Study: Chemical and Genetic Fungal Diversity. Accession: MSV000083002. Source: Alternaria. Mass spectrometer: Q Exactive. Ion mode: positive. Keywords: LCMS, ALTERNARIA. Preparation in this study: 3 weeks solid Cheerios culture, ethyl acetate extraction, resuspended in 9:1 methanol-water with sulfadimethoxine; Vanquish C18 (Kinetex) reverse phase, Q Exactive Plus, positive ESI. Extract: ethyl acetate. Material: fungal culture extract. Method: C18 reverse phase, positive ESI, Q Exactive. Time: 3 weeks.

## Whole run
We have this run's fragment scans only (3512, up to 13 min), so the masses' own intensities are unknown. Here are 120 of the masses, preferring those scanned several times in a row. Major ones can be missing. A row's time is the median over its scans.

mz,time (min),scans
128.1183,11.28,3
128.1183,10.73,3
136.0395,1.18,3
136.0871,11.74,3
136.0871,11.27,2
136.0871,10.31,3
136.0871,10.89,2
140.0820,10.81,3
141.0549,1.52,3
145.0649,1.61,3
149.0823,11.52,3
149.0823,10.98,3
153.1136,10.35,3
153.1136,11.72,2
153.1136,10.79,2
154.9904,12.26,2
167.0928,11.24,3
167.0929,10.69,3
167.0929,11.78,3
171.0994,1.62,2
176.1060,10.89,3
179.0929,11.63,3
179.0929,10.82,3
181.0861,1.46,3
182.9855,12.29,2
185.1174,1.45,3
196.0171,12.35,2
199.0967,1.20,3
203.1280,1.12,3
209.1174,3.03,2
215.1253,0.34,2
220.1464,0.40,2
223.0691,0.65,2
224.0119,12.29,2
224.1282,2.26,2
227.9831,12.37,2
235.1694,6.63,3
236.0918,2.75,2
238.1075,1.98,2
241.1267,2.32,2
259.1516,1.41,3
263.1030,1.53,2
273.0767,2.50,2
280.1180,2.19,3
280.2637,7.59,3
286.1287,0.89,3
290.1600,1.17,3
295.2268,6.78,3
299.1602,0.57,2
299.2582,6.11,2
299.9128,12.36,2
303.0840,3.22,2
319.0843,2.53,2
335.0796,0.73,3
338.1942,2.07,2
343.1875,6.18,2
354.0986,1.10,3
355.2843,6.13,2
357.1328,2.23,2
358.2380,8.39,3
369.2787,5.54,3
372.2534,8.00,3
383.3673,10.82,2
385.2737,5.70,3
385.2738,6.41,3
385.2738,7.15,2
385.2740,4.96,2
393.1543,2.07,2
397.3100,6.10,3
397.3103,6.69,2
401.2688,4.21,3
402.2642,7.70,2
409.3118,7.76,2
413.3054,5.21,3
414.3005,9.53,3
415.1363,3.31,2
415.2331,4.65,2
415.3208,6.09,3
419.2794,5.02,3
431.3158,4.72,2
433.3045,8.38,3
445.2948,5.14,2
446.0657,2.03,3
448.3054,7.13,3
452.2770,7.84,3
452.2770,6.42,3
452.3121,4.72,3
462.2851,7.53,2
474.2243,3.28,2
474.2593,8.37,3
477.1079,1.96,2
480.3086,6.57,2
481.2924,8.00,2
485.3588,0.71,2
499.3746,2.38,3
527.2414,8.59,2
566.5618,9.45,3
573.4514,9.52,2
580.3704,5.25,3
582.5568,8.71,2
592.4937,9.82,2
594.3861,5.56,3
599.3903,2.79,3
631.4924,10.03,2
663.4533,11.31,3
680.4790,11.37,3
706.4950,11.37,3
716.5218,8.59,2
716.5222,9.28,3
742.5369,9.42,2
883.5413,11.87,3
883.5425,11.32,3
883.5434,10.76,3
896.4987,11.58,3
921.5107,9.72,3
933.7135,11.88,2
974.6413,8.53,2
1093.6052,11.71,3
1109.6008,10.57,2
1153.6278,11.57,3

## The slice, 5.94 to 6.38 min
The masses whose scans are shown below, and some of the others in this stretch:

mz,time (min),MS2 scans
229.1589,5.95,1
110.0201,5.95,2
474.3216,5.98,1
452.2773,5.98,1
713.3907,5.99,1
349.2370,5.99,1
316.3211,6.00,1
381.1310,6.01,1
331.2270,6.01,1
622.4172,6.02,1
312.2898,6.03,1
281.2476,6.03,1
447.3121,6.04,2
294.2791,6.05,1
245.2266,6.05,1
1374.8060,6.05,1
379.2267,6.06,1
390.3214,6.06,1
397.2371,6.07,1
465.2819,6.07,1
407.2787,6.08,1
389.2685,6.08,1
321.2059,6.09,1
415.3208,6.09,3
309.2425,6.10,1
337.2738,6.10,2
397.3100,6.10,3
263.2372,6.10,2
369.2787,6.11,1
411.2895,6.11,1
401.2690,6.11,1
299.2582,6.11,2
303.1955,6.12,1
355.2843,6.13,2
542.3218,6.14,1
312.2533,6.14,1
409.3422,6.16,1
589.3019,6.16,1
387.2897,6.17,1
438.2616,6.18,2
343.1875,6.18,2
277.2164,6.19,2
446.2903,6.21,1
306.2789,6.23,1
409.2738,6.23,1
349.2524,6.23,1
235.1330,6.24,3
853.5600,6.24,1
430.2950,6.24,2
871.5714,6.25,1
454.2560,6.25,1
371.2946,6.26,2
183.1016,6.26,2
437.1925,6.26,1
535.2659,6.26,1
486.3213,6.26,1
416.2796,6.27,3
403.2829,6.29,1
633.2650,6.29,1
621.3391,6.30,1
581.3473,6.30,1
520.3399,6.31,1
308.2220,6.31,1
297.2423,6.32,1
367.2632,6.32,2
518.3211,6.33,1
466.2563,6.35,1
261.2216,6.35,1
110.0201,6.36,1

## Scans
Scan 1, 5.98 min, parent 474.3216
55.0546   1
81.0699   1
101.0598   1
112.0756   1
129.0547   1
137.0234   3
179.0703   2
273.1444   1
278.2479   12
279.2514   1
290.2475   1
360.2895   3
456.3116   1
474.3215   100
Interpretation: Ion formula probably C28H44NO5+. (p = 0.87).
Peak formulas, by exact mass: m/z 55.0546 C4H7+; m/z 81.0699 C6H9+; m/z 101.0598 C5H9O2+; m/z 112.0756 C6H10NO+; m/z 129.0547 C6H9O3+; m/z 137.0234 C7H5O3+; m/z 179.0703 C10H11O3+; m/z 278.2479 C18H32NO+; m/z 290.2475 C19H32NO+; m/z 360.2895 C23H38NO2+; m/z 456.3116 C28H42NO4+ (H2O lost); m/z 474.3215 C28H44NO5+ (precursor)

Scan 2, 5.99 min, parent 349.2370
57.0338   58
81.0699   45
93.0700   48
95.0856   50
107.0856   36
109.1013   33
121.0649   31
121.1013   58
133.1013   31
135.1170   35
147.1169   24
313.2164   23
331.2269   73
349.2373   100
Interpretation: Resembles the [M+H-2H2O]+ spectrum of FA 18:2;O3 (m/z 293.2111); the precursor differs by +C3H4O. Ion formula C21H33O4+. The link is tentative.
Peak formulas, by exact mass: m/z 81.0699 C6H9+; m/z 93.0700 C7H9+; m/z 95.0856 C7H11+; m/z 107.0856 C8H11+; m/z 109.1013 C8H13+; m/z 121.0649 C8H9O+; m/z 121.1013 C9H13+; m/z 133.1013 C10H13+; m/z 135.1170 C10H15+; m/z 147.1169 C11H15+; m/z 313.2164 C21H29O2+ (2 H2O lost); m/z 331.2269 C21H31O3+ (H2O lost); m/z 349.2373 C21H33O4+ (precursor)

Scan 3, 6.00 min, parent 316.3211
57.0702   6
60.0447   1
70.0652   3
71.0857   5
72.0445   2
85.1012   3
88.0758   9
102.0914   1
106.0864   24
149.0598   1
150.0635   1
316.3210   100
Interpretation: Composition C19H42NO2+; not identified further. (p = 1.00).
Peak formulas, by exact mass: m/z 57.0702 C4H9+; m/z 71.0857 C5H11+; m/z 85.1012 C6H13+; m/z 316.3210 C19H42NO2+ (precursor)

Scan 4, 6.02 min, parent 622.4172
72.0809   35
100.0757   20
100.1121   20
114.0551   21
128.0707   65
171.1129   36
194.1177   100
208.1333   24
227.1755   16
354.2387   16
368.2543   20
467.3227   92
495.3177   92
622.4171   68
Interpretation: Ion C32H56N5O7+, likely [M+H]+ of C32H55N5O7; structure open. (p = 1.00). Class: Peptidomimetics.
Peak formulas, by exact mass: m/z 72.0809 C4H10N+; m/z 100.0757 C5H10NO+; m/z 100.1121 C6H14N+; m/z 114.0551 C5H8NO2+; m/z 128.0707 C6H10NO2+; m/z 171.1129 C8H15N2O2+; m/z 194.1177 C11H16NO2+; m/z 208.1333 C12H18NO2+; m/z 227.1755 C12H23N2O2+; m/z 354.2387 C18H32N3O4+; m/z 368.2543 C19H34N3O4+; m/z 467.3227 C24H43N4O5+; m/z 495.3177 C25H43N4O6+; m/z 622.4171 C32H56N5O7+ (precursor)

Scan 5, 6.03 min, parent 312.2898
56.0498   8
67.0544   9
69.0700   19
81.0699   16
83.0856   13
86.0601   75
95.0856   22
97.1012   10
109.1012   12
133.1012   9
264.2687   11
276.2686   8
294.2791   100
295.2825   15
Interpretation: Tentatively the lipid SPB 19:2;O2 (C19H37NO2, [M+H]+). (p = 0.88).
Peak formulas, by exact mass: m/z 56.0498 C3H6N+; m/z 67.0544 C5H7+; m/z 69.0700 C5H9+; m/z 81.0699 C6H9+; m/z 83.0856 C6H11+; m/z 86.0601 C4H8NO+; m/z 95.0856 C7H11+; m/z 97.1012 C7H13+; m/z 109.1012 C8H13+; m/z 133.1012 C10H13+; m/z 264.2687 C18H34N+ (CH4O2 lost); m/z 276.2686 C19H34N+ (2 H2O lost); m/z 294.2791 C19H36NO+ (H2O lost)

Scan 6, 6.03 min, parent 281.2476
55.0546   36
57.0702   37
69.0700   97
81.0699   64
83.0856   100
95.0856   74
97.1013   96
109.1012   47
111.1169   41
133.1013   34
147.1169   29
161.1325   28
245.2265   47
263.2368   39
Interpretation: Lipid FA 18:2 (C18H32O2, [M+H]+), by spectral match. Belongs to fatty acid.
Peak formulas, by exact mass: m/z 57.0702 C4H9+; m/z 69.0700 C5H9+; m/z 81.0699 C6H9+; m/z 83.0856 C6H11+; m/z 95.0856 C7H11+; m/z 97.1013 C7H13+; m/z 109.1012 C8H13+; m/z 111.1169 C8H15+; m/z 133.1013 C10H13+; m/z 147.1169 C11H15+; m/z 245.2265 C18H29+ (2 H2O lost); m/z 263.2368 C18H31O+ (H2O lost)

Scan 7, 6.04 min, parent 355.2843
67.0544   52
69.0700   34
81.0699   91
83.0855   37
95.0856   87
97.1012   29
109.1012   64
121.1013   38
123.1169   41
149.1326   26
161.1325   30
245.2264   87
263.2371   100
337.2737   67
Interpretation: Composition C21H39O4+; not identified further. (p = 1.00).
Peak formulas, by exact mass: m/z 67.0544 C5H7+; m/z 69.0700 C5H9+; m/z 81.0699 C6H9+; m/z 83.0855 C6H11+; m/z 95.0856 C7H11+; m/z 97.1012 C7H13+; m/z 109.1012 C8H13+; m/z 121.1013 C9H13+; m/z 123.1169 C9H15+; m/z 149.1326 C11H17+; m/z 161.1325 C12H17+; m/z 245.2264 C18H29+; m/z 263.2371 C18H31O+ (C3H8O3 lost); m/z 337.2737 C21H37O3+ (H2O lost)

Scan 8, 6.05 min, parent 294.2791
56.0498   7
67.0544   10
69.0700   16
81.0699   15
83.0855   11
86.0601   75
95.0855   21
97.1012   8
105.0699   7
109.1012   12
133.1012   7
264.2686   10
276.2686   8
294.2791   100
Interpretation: Comes out with scan 5, and the two masses fit one molecule, C19H37NO2, as [M+H]+ there and [M+H-H2O]+ here. So this ion is probably C19H36NO+.
Peak formulas, by exact mass: m/z 56.0498 C3H6N+; m/z 67.0544 C5H7+; m/z 69.0700 C5H9+; m/z 81.0699 C6H9+; m/z 83.0855 C6H11+; m/z 86.0601 C4H8NO+; m/z 95.0855 C7H11+; m/z 97.1012 C7H13+; m/z 105.0699 C8H9+; m/z 109.1012 C8H13+; m/z 133.1012 C10H13+; m/z 264.2686 C18H34N+ (CH2O lost); m/z 276.2686 C19H34N+ (H2O lost); m/z 294.2791 C19H36NO+ (precursor)

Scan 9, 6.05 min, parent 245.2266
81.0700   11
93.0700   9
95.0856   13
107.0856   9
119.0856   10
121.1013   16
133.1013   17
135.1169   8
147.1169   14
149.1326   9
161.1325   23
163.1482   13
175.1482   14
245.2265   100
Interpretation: Elutes with scan 6, and together they fit one molecule, C18H32O2, as [M+H]+ there and [M+H-2H2O]+ here. The ion is then C18H29+.
Peak formulas, by exact mass: m/z 81.0700 C6H9+; m/z 93.0700 C7H9+; m/z 95.0856 C7H11+; m/z 107.0856 C8H11+; m/z 119.0856 C9H11+; m/z 121.1013 C9H13+; m/z 133.1013 C10H13+; m/z 135.1169 C10H15+; m/z 147.1169 C11H15+ (C7H14 lost); m/z 149.1326 C11H17+ (C7H12 lost); m/z 161.1325 C12H17+ (C6H12 lost); m/z 163.1482 C12H19+ (C6H10 lost); m/z 175.1482 C13H19+ (C5H10 lost); m/z 245.2265 C18H29+ (precursor)

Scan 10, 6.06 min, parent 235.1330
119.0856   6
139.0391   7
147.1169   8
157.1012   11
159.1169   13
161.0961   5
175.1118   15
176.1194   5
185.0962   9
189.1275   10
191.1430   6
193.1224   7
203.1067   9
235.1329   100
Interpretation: Composition C14H19O3+; not identified further. (p = 1.00). Class: Pyrans.
Peak formulas, by exact mass: m/z 119.0856 C9H11+; m/z 139.0391 C7H7O3+ (C7H12 lost); m/z 147.1169 C11H15+ (C3H4O3 lost); m/z 157.1012 C12H13+ (C2H6O3 lost); m/z 159.1169 C12H15+ (C2H4O3 lost); m/z 161.0961 C11H13O+ (C3H6O2 lost); m/z 175.1118 C12H15O+ (C2H4O2 lost); m/z 176.1194 C12H16O+•; m/z 185.0962 C13H13O+; m/z 189.1275 C13H17O+ (CH2O2 lost); m/z 191.1430 C13H19O+ (CO2 lost); m/z 193.1224 C12H17O2+ (C2H2O lost); m/z 203.1067 C13H15O2+ (CH4O lost); m/z 235.1329 C14H19O3+ (precursor)

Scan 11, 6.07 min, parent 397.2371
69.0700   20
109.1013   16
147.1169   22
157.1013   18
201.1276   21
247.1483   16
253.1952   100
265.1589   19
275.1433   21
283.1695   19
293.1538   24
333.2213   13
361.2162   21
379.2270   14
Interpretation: Composition C25H33O4+; not identified further. (p = 0.99).
Peak formulas, by exact mass: m/z 69.0700 C5H9+; m/z 109.1013 C8H13+; m/z 147.1169 C11H15+; m/z 157.1013 C12H13+; m/z 201.1276 C14H17O+; m/z 247.1483 C19H19+; m/z 253.1952 C19H25+; m/z 265.1589 C19H21O+; m/z 283.1695 C19H23O2+; m/z 293.1538 C20H21O2+; m/z 333.2213 C24H29O+ (CH2O2 + H2O lost); m/z 361.2162 C25H29O2+ (2 H2O lost); m/z 379.2270 C25H31O3+ (H2O lost)

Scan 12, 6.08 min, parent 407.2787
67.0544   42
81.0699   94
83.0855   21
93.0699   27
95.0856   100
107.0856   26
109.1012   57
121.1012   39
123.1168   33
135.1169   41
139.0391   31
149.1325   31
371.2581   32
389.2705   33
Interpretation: Ion formula probably C24H39O5+. (p = 0.78).
Peak formulas, by exact mass: m/z 67.0544 C5H7+; m/z 81.0699 C6H9+; m/z 83.0855 C6H11+; m/z 93.0699 C7H9+; m/z 95.0856 C7H11+; m/z 107.0856 C8H11+; m/z 109.1012 C8H13+; m/z 121.1012 C9H13+; m/z 123.1168 C9H15+; m/z 135.1169 C10H15+; m/z 139.0391 C7H7O3+; m/z 149.1325 C11H17+; m/z 371.2581 C24H35O3+ (2 H2O lost)

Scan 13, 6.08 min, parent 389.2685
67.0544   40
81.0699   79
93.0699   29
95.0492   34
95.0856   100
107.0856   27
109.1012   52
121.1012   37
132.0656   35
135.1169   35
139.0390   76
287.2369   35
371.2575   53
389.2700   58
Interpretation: Composition C24H37O4+; not identified further. (p = 0.98).
Peak formulas, by exact mass: m/z 67.0544 C5H7+; m/z 81.0699 C6H9+; m/z 93.0699 C7H9+; m/z 95.0492 C6H7O+; m/z 95.0856 C7H11+; m/z 107.0856 C8H11+; m/z 109.1012 C8H13+; m/z 121.1012 C9H13+; m/z 135.1169 C10H15+; m/z 139.0390 C7H7O3+; m/z 287.2369 C20H31O+; m/z 371.2575 C24H35O3+ (H2O lost); m/z 389.2700 C24H37O4+ (precursor)

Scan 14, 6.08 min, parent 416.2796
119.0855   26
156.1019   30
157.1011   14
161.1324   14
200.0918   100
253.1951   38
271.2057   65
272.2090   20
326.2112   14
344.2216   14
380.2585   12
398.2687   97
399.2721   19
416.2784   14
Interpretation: Level 3: related to the [M+H]+ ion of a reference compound, CCC(C)c1c(O)c(C(=O)C2C3C(C)CC(C)CC3C=CC2C2(C)OC2C)c(O)n1C, with -CH2 (-14.0157 Da). That gives C25H37NO4 ([M+H]+). The formula is firmer than the structure.
Peak formulas, by exact mass: m/z 119.0855 C9H11+; m/z 156.1019 C8H14NO2+; m/z 157.1011 C12H13+; m/z 161.1324 C12H17+; m/z 200.0918 C9H14NO4+; m/z 326.2112 C21H28NO2+ (C4H10O2 lost); m/z 344.2216 C21H30NO3+ (C4H8O lost); m/z 380.2585 C25H34NO2+ (2 H2O lost); m/z 398.2687 C25H36NO3+ (H2O lost); m/z 416.2784 C25H38NO4+ (precursor)

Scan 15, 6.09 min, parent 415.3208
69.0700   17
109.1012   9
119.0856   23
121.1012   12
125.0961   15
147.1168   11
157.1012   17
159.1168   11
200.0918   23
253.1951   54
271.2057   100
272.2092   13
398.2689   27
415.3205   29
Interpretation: Tentative: diosgenin (C27H42O3, [M+H]+), CC1CCC2(OC1)OC1CC3C4CC=C5CC(O)CCC5(C)C4CCC3(C)C1C2C, or a close isomer. Class: Prenol lipids.
Peak formulas, by exact mass: m/z 109.1012 C8H13+; m/z 119.0856 C9H11+; m/z 121.1012 C9H13+; m/z 147.1168 C11H15+; m/z 157.1012 C12H13+; m/z 159.1168 C12H15+; m/z 253.1951 C19H25+; m/z 271.2057 C19H27O+; m/z 415.3205 C27H43O3+ (precursor)

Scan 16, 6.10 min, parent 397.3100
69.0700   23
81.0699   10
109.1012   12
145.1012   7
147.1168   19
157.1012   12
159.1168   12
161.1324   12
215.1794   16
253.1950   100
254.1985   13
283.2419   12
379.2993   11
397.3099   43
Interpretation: Comes out with scan 15, and together they fit one molecule, C27H42O3, as [M+H]+ there and [M+H-H2O]+ here. So this ion is probably C27H41O2+.
Peak formulas, by exact mass: m/z 69.0700 C5H9+; m/z 81.0699 C6H9+; m/z 109.1012 C8H13+; m/z 145.1012 C11H13+; m/z 147.1168 C11H15+; m/z 157.1012 C12H13+; m/z 159.1168 C12H15+; m/z 161.1324 C12H17+; m/z 215.1794 C16H23+; m/z 253.1950 C19H25+; m/z 283.2419 C21H31+; m/z 379.2993 C27H39O+ (H2O lost); m/z 397.3099 C27H41O2+ (precursor)

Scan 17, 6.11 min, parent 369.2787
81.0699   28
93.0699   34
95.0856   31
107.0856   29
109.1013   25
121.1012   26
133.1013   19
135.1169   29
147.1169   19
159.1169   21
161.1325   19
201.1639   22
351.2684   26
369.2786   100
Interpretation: Composition C25H37O2+; not identified further. (p = 1.00).
Peak formulas, by exact mass: m/z 81.0699 C6H9+; m/z 93.0699 C7H9+; m/z 95.0856 C7H11+; m/z 107.0856 C8H11+; m/z 109.1013 C8H13+; m/z 121.1012 C9H13+; m/z 133.1013 C10H13+; m/z 135.1169 C10H15+; m/z 147.1169 C11H15+; m/z 159.1169 C12H15+; m/z 161.1325 C12H17+; m/z 201.1639 C15H21+; m/z 351.2684 C25H35O+ (H2O lost); m/z 369.2786 C25H37O2+ (precursor)

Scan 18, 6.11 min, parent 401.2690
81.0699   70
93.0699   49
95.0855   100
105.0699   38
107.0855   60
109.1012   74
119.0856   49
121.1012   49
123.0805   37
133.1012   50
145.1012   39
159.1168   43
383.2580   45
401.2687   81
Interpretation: Composition C25H37O4+; not identified further. (p = 1.00).
Peak formulas, by exact mass: m/z 81.0699 C6H9+; m/z 93.0699 C7H9+; m/z 95.0855 C7H11+; m/z 105.0699 C8H9+; m/z 107.0855 C8H11+; m/z 109.1012 C8H13+; m/z 119.0856 C9H11+; m/z 121.1012 C9H13+; m/z 123.0805 C8H11O+; m/z 133.1012 C10H13+; m/z 145.1012 C11H13+; m/z 159.1168 C12H15+; m/z 383.2580 C25H35O3+ (H2O lost); m/z 401.2687 C25H37O4+ (precursor)

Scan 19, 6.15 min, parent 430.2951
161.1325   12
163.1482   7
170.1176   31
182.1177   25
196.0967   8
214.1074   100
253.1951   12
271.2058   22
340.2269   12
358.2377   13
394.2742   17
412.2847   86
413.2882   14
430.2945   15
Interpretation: C26H39NO4, [M+H]+, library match (level 2). SMILES CCC(C)c1c(O)c(C(=O)C2C3C(C)CC(C)CC3C=CC2C2(C)OC2C)c(O)n1C.
Peak formulas, by exact mass: m/z 161.1325 C12H17+; m/z 163.1482 C12H19+; m/z 170.1176 C9H16NO2+ (piece *c1c(O)c(C(C)CC)n(C)c1O); m/z 182.1177 C10H16NO2+; m/z 196.0967 C10H14NO3+ (piece *C(=O)c1c(O)c(C(C)CC)n(C)c1O); m/z 214.1074 C10H16NO4+; m/z 340.2269 C22H30NO2+ (C4H10O2 lost); m/z 358.2377 C22H32NO3+ (piece *C1C=CC2CC(C)CC(C)C2C1C(=O)c1c(O)c(C(C)CC)n(C)c1O); m/z 394.2742 C26H36NO2+ (2 H2O lost); m/z 412.2847 C26H38NO3+ (H2O lost); m/z 430.2945 C26H40NO4+ (precursor)

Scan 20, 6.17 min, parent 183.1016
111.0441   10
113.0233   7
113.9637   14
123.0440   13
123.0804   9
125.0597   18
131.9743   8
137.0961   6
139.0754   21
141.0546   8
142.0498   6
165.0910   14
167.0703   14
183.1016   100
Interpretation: Ion C10H15O3+, likely [M+H]+ of C10H14O3; structure open. (p = 0.86).
Peak formulas, by exact mass: m/z 111.0441 C6H7O2+ (C4H8O lost); m/z 113.0233 C5H5O3+ (C5H10 lost); m/z 123.0440 C7H7O2+ (C3H8O lost); m/z 123.0804 C8H11O+ (C2H4O2 lost); m/z 125.0597 C7H9O2+ (C3H6O lost); m/z 137.0961 C9H13O+ (CH2O2 lost); m/z 139.0754 C8H11O2+ (C2H4O lost); m/z 141.0546 C7H9O3+ (C3H6 lost); m/z 165.0910 C10H13O2+ (H2O lost); m/z 167.0703 C9H11O3+ (CH4 lost); m/z 183.1016 C10H15O3+ (precursor)

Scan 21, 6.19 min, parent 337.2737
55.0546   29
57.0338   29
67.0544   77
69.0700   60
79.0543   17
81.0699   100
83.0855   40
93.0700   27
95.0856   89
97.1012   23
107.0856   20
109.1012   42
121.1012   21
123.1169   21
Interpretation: Composition C21H37O3+; not identified further. (p = 1.00).
Peak formulas, by exact mass: m/z 55.0546 C4H7+; m/z 57.0338 C3H5O+; m/z 67.0544 C5H7+; m/z 69.0700 C5H9+; m/z 79.0543 C6H7+; m/z 81.0699 C6H9+; m/z 83.0855 C6H11+; m/z 93.0700 C7H9+; m/z 95.0856 C7H11+; m/z 97.1012 C7H13+; m/z 107.0856 C8H11+; m/z 109.1012 C8H13+; m/z 121.1012 C9H13+; m/z 123.1169 C9H15+

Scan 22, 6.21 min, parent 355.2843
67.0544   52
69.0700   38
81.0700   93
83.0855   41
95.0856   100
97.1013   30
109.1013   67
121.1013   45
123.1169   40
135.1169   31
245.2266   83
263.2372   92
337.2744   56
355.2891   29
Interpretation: Composition C21H39O4+; not identified further. (p = 1.00).
Peak formulas, by exact mass: m/z 67.0544 C5H7+; m/z 69.0700 C5H9+; m/z 81.0700 C6H9+; m/z 83.0855 C6H11+; m/z 95.0856 C7H11+; m/z 97.1013 C7H13+; m/z 109.1013 C8H13+; m/z 121.1013 C9H13+; m/z 123.1169 C9H15+; m/z 135.1169 C10H15+; m/z 245.2266 C18H29+; m/z 263.2372 C18H31O+ (C3H8O3 lost); m/z 337.2744 C21H37O3+ (H2O lost)

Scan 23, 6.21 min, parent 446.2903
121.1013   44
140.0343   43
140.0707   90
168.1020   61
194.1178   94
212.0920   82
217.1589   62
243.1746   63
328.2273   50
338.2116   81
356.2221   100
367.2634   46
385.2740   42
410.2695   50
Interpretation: Composition C26H40NO5+; not identified further. (p = 1.00).
Peak formulas, by exact mass: m/z 121.1013 C9H13+; m/z 140.0343 C6H6NO3+; m/z 140.0707 C7H10NO2+; m/z 168.1020 C9H14NO2+; m/z 194.1178 C11H16NO2+; m/z 212.0920 C10H14NO4+; m/z 217.1589 C15H21O+; m/z 243.1746 C17H23O+; m/z 328.2273 C21H30NO2+; m/z 356.2221 C22H30NO3+ (C4H10O2 lost); m/z 367.2634 C25H35O2+ (CH5NO3 lost); m/z 385.2740 C25H37O3+ (CH3NO2 lost); m/z 410.2695 C26H36NO3+ (2 H2O lost)

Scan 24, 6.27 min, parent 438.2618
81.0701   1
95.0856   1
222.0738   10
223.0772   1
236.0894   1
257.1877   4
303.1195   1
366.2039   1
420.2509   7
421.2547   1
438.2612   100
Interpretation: Ion C25H37NNaO4+, likely [M+Na]+ of C25H37NO4; structure open. (p = 0.99).
Peak formulas, by exact mass: m/z 81.0701 C6H9+; m/z 95.0856 C7H11+; m/z 222.0738 C9H13NNaO4+; m/z 236.0894 C10H15NNaO4+; m/z 257.1877 C16H26NaO+; m/z 366.2039 C21H29NNaO3+ (C4H8O lost); m/z 420.2509 C25H35NNaO3+ (H2O lost); m/z 438.2612 C25H37NNaO4+ (precursor)
Candidates for C25H37NO4 [M+Na]+, with the chance of each: 0.34 CC=C(C)C1C=CC2CC(C)CC(C)C2C1C(O)=C1C(=O)NC(CC(C)(C)O)C1=O; 0.12 CC1CC(C)C2C(C=CC(C3(C)OC3C)C2C(=O)C2=C(O)C(C(C)C)N(C)C2=O)C1; 0.54 other

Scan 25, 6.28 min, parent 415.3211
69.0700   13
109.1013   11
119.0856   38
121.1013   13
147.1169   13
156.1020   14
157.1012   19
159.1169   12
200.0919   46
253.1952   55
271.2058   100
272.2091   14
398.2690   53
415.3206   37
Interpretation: [M+H]+ of C27H42O3; best candidate, uncertain: diosgenin, CC1CCC2(OC1)OC1CC3C4CC=C5CC(O)CCC5(C)C4CCC3(C)C1C2C. (p = 0.53).
Peak formulas, by exact mass: m/z 69.0700 C5H9+; m/z 109.1013 C8H13+; m/z 119.0856 C9H11+; m/z 121.1013 C9H13+; m/z 147.1169 C11H15+; m/z 157.1012 C12H13+; m/z 159.1169 C12H15+; m/z 253.1952 C19H25+; m/z 271.2058 C19H27O+; m/z 415.3206 C27H43O3+ (precursor)
Candidates for C27H42O3 [M+H]+, with the chance of each: 0.53 diosgenin, CC1CCC2(OC1)OC1CC3C4CC=C5CC(O)CCC5(C)C4CCC3(C)C1C2C; 0.05 CC1CCC2(OC1)OC1CC3C4CC(O)C5CC=CCC5(C)C4CCC3(C)C1C2C; 0.04 Pseudodiosgenin, CC1=C(CCC(C)CO)OC2CC3C4CC=C5CC(O)CCC5(C)C4CCC3(C)C12; 0.38 other

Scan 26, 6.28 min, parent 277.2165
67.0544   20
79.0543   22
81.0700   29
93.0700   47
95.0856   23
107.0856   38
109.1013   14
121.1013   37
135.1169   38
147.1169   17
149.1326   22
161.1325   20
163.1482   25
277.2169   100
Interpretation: [M+H-H2O]+ of FA 18:3;O, C18H30O3; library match, given at the level the spectrum supports. Belongs to fatty acid.
Peak formulas, by exact mass: m/z 67.0544 C5H7+; m/z 79.0543 C6H7+; m/z 81.0700 C6H9+; m/z 93.0700 C7H9+; m/z 95.0856 C7H11+; m/z 107.0856 C8H11+; m/z 109.1013 C8H13+; m/z 121.1013 C9H13+; m/z 135.1169 C10H15+; m/z 147.1169 C11H15+; m/z 149.1326 C11H17+; m/z 161.1325 C12H17+; m/z 163.1482 C12H19+; m/z 277.2169 C18H29O2+ (precursor)

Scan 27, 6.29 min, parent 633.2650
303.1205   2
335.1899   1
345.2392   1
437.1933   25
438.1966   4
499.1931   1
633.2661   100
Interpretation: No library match. No formula scored well.

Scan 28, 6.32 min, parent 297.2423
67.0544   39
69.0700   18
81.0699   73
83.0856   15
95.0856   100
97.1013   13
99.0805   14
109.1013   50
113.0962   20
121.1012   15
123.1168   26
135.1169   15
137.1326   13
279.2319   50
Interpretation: Composition C18H33O3+; not identified further. (p = 1.00).
Peak formulas, by exact mass: m/z 67.0544 C5H7+; m/z 69.0700 C5H9+; m/z 81.0699 C6H9+; m/z 83.0856 C6H11+; m/z 95.0856 C7H11+; m/z 97.1013 C7H13+; m/z 99.0805 C6H11O+; m/z 109.1013 C8H13+; m/z 113.0962 C7H13O+; m/z 121.1012 C9H13+; m/z 123.1168 C9H15+; m/z 135.1169 C10H15+; m/z 137.1326 C10H17+; m/z 279.2319 C18H31O2+ (H2O lost)

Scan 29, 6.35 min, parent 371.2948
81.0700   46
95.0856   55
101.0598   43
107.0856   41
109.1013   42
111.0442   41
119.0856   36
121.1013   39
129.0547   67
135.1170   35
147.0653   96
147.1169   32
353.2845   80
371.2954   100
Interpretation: Composition C25H39O2+; not identified further. (p = 0.99).
Peak formulas, by exact mass: m/z 81.0700 C6H9+; m/z 95.0856 C7H11+; m/z 101.0598 C5H9O2+; m/z 107.0856 C8H11+; m/z 109.1013 C8H13+; m/z 111.0442 C6H7O2+; m/z 119.0856 C9H11+; m/z 121.1013 C9H13+; m/z 135.1170 C10H15+; m/z 147.1169 C11H15+; m/z 353.2845 C25H37O+ (H2O lost); m/z 371.2954 C25H39O2+ (precursor)

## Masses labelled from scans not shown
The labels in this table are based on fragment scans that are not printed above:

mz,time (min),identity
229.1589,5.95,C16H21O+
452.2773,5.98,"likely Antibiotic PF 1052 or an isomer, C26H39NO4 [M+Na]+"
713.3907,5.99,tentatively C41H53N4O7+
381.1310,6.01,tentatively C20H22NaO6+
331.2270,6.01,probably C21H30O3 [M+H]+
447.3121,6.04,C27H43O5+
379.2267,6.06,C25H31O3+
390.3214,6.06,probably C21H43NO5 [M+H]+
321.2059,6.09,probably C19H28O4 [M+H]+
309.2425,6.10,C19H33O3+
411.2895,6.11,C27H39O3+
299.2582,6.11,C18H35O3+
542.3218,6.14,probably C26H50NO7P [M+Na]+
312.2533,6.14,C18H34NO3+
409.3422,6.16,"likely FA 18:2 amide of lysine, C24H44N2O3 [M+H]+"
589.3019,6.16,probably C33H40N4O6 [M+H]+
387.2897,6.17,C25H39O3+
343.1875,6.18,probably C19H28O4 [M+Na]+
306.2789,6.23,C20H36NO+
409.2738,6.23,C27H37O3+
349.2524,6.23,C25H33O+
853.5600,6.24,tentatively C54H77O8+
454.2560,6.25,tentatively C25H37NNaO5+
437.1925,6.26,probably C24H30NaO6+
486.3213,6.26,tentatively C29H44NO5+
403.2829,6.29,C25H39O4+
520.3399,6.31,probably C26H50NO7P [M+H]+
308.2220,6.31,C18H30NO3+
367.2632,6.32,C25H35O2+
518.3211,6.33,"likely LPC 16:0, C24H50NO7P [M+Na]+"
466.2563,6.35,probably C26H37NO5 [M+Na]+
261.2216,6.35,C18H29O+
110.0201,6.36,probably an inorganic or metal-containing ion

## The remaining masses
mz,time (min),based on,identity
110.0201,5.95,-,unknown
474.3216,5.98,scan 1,tentatively C28H44NO5+
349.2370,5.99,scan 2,C21H33O4+
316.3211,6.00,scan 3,C19H42NO2+
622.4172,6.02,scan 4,probably C32H55N5O7 [M+H]+
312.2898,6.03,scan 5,"tentatively SPB 19:2;O2, C19H37NO2 [M+H]+"
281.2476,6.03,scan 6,"putatively FA 18:2, C18H32O2 [M+H]+"
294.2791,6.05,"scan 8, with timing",probably [M+H-H2O]+ of the molecule that gives 312.2898 (tentatively SPB 19:2;O2)
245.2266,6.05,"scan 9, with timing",probably [M+H-2H2O]+ of the molecule that gives 281.2476 (putatively FA 18:2)
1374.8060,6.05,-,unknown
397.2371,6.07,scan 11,C25H33O4+
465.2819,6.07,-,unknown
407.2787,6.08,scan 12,tentatively C24H39O5+
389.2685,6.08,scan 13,C24H37O4+
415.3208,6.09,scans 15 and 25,"tentatively diosgenin or an isomer, C27H42O3 [M+H]+"
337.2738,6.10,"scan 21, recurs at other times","C21H37O3+ (perhaps background, or a peak's tail)"
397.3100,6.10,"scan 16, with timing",probably [M+H-H2O]+ of the molecule that gives 415.3208 (tentatively diosgenin or an isomer)
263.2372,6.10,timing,probably [M+H-H2O]+ of the molecule that gives 281.2476 (putatively FA 18:2)
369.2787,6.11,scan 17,C25H37O2+
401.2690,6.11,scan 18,C25H37O4+
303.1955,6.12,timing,probably [M+H-H2O]+ of the molecule that gives 321.2059 (C19H28O4)
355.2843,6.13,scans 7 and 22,C21H39O4+
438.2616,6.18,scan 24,probably C25H37NO4 [M+Na]+
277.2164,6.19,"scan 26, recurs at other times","putatively FA 18:3;O, C18H30O3 [M+H-H2O]+ (perhaps background, or a peak's tail)"
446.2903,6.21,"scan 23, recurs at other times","C26H40NO5+ (perhaps background, or a peak's tail)"
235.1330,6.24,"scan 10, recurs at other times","C14H19O3+ (perhaps background, or a peak's tail)"
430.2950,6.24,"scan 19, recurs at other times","putatively CCC(C)c1c(O)c(C(=O)C2C3C(C)CC(C)CC3C=CC2C2(C)OC2C)c(O)n1C, C26H39NO4 [M+H]+ (perhaps background, or a peak's tail)"
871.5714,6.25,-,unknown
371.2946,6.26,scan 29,C25H39O2+
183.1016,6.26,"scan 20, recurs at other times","probably C10H14O3 [M+H]+ (perhaps background, or a peak's tail)"
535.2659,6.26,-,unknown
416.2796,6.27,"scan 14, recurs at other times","probably C25H37NO4 [M+H]+ (perhaps background, or a peak's tail)"
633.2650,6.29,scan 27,unknown
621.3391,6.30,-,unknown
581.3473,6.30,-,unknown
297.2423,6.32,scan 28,C18H33O3+

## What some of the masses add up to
- At 6.03 min, 2 masses probably come from one molecule, tentatively SPB 19:2;O2 (C19H37NO2): 312.2898 [M+H]+ and 294.2791 [M+H-H2O]+.
- At 6.03 min, 3 masses probably come from one molecule, putatively FA 18:2 (C18H32O2): 281.2476 [M+H]+, 263.2372 [M+H-H2O]+ and 245.2266 [M+H-2H2O]+.
- At 6.09 min, 2 masses probably come from one molecule, C19H28O4: 321.2059 [M+H]+ and 303.1955 [M+H-H2O]+.
- At 6.09 min, 2 masses probably come from one molecule, tentatively diosgenin or an isomer (C27H42O3): 415.3208 [M+H]+ and 397.3100 [M+H-H2O]+.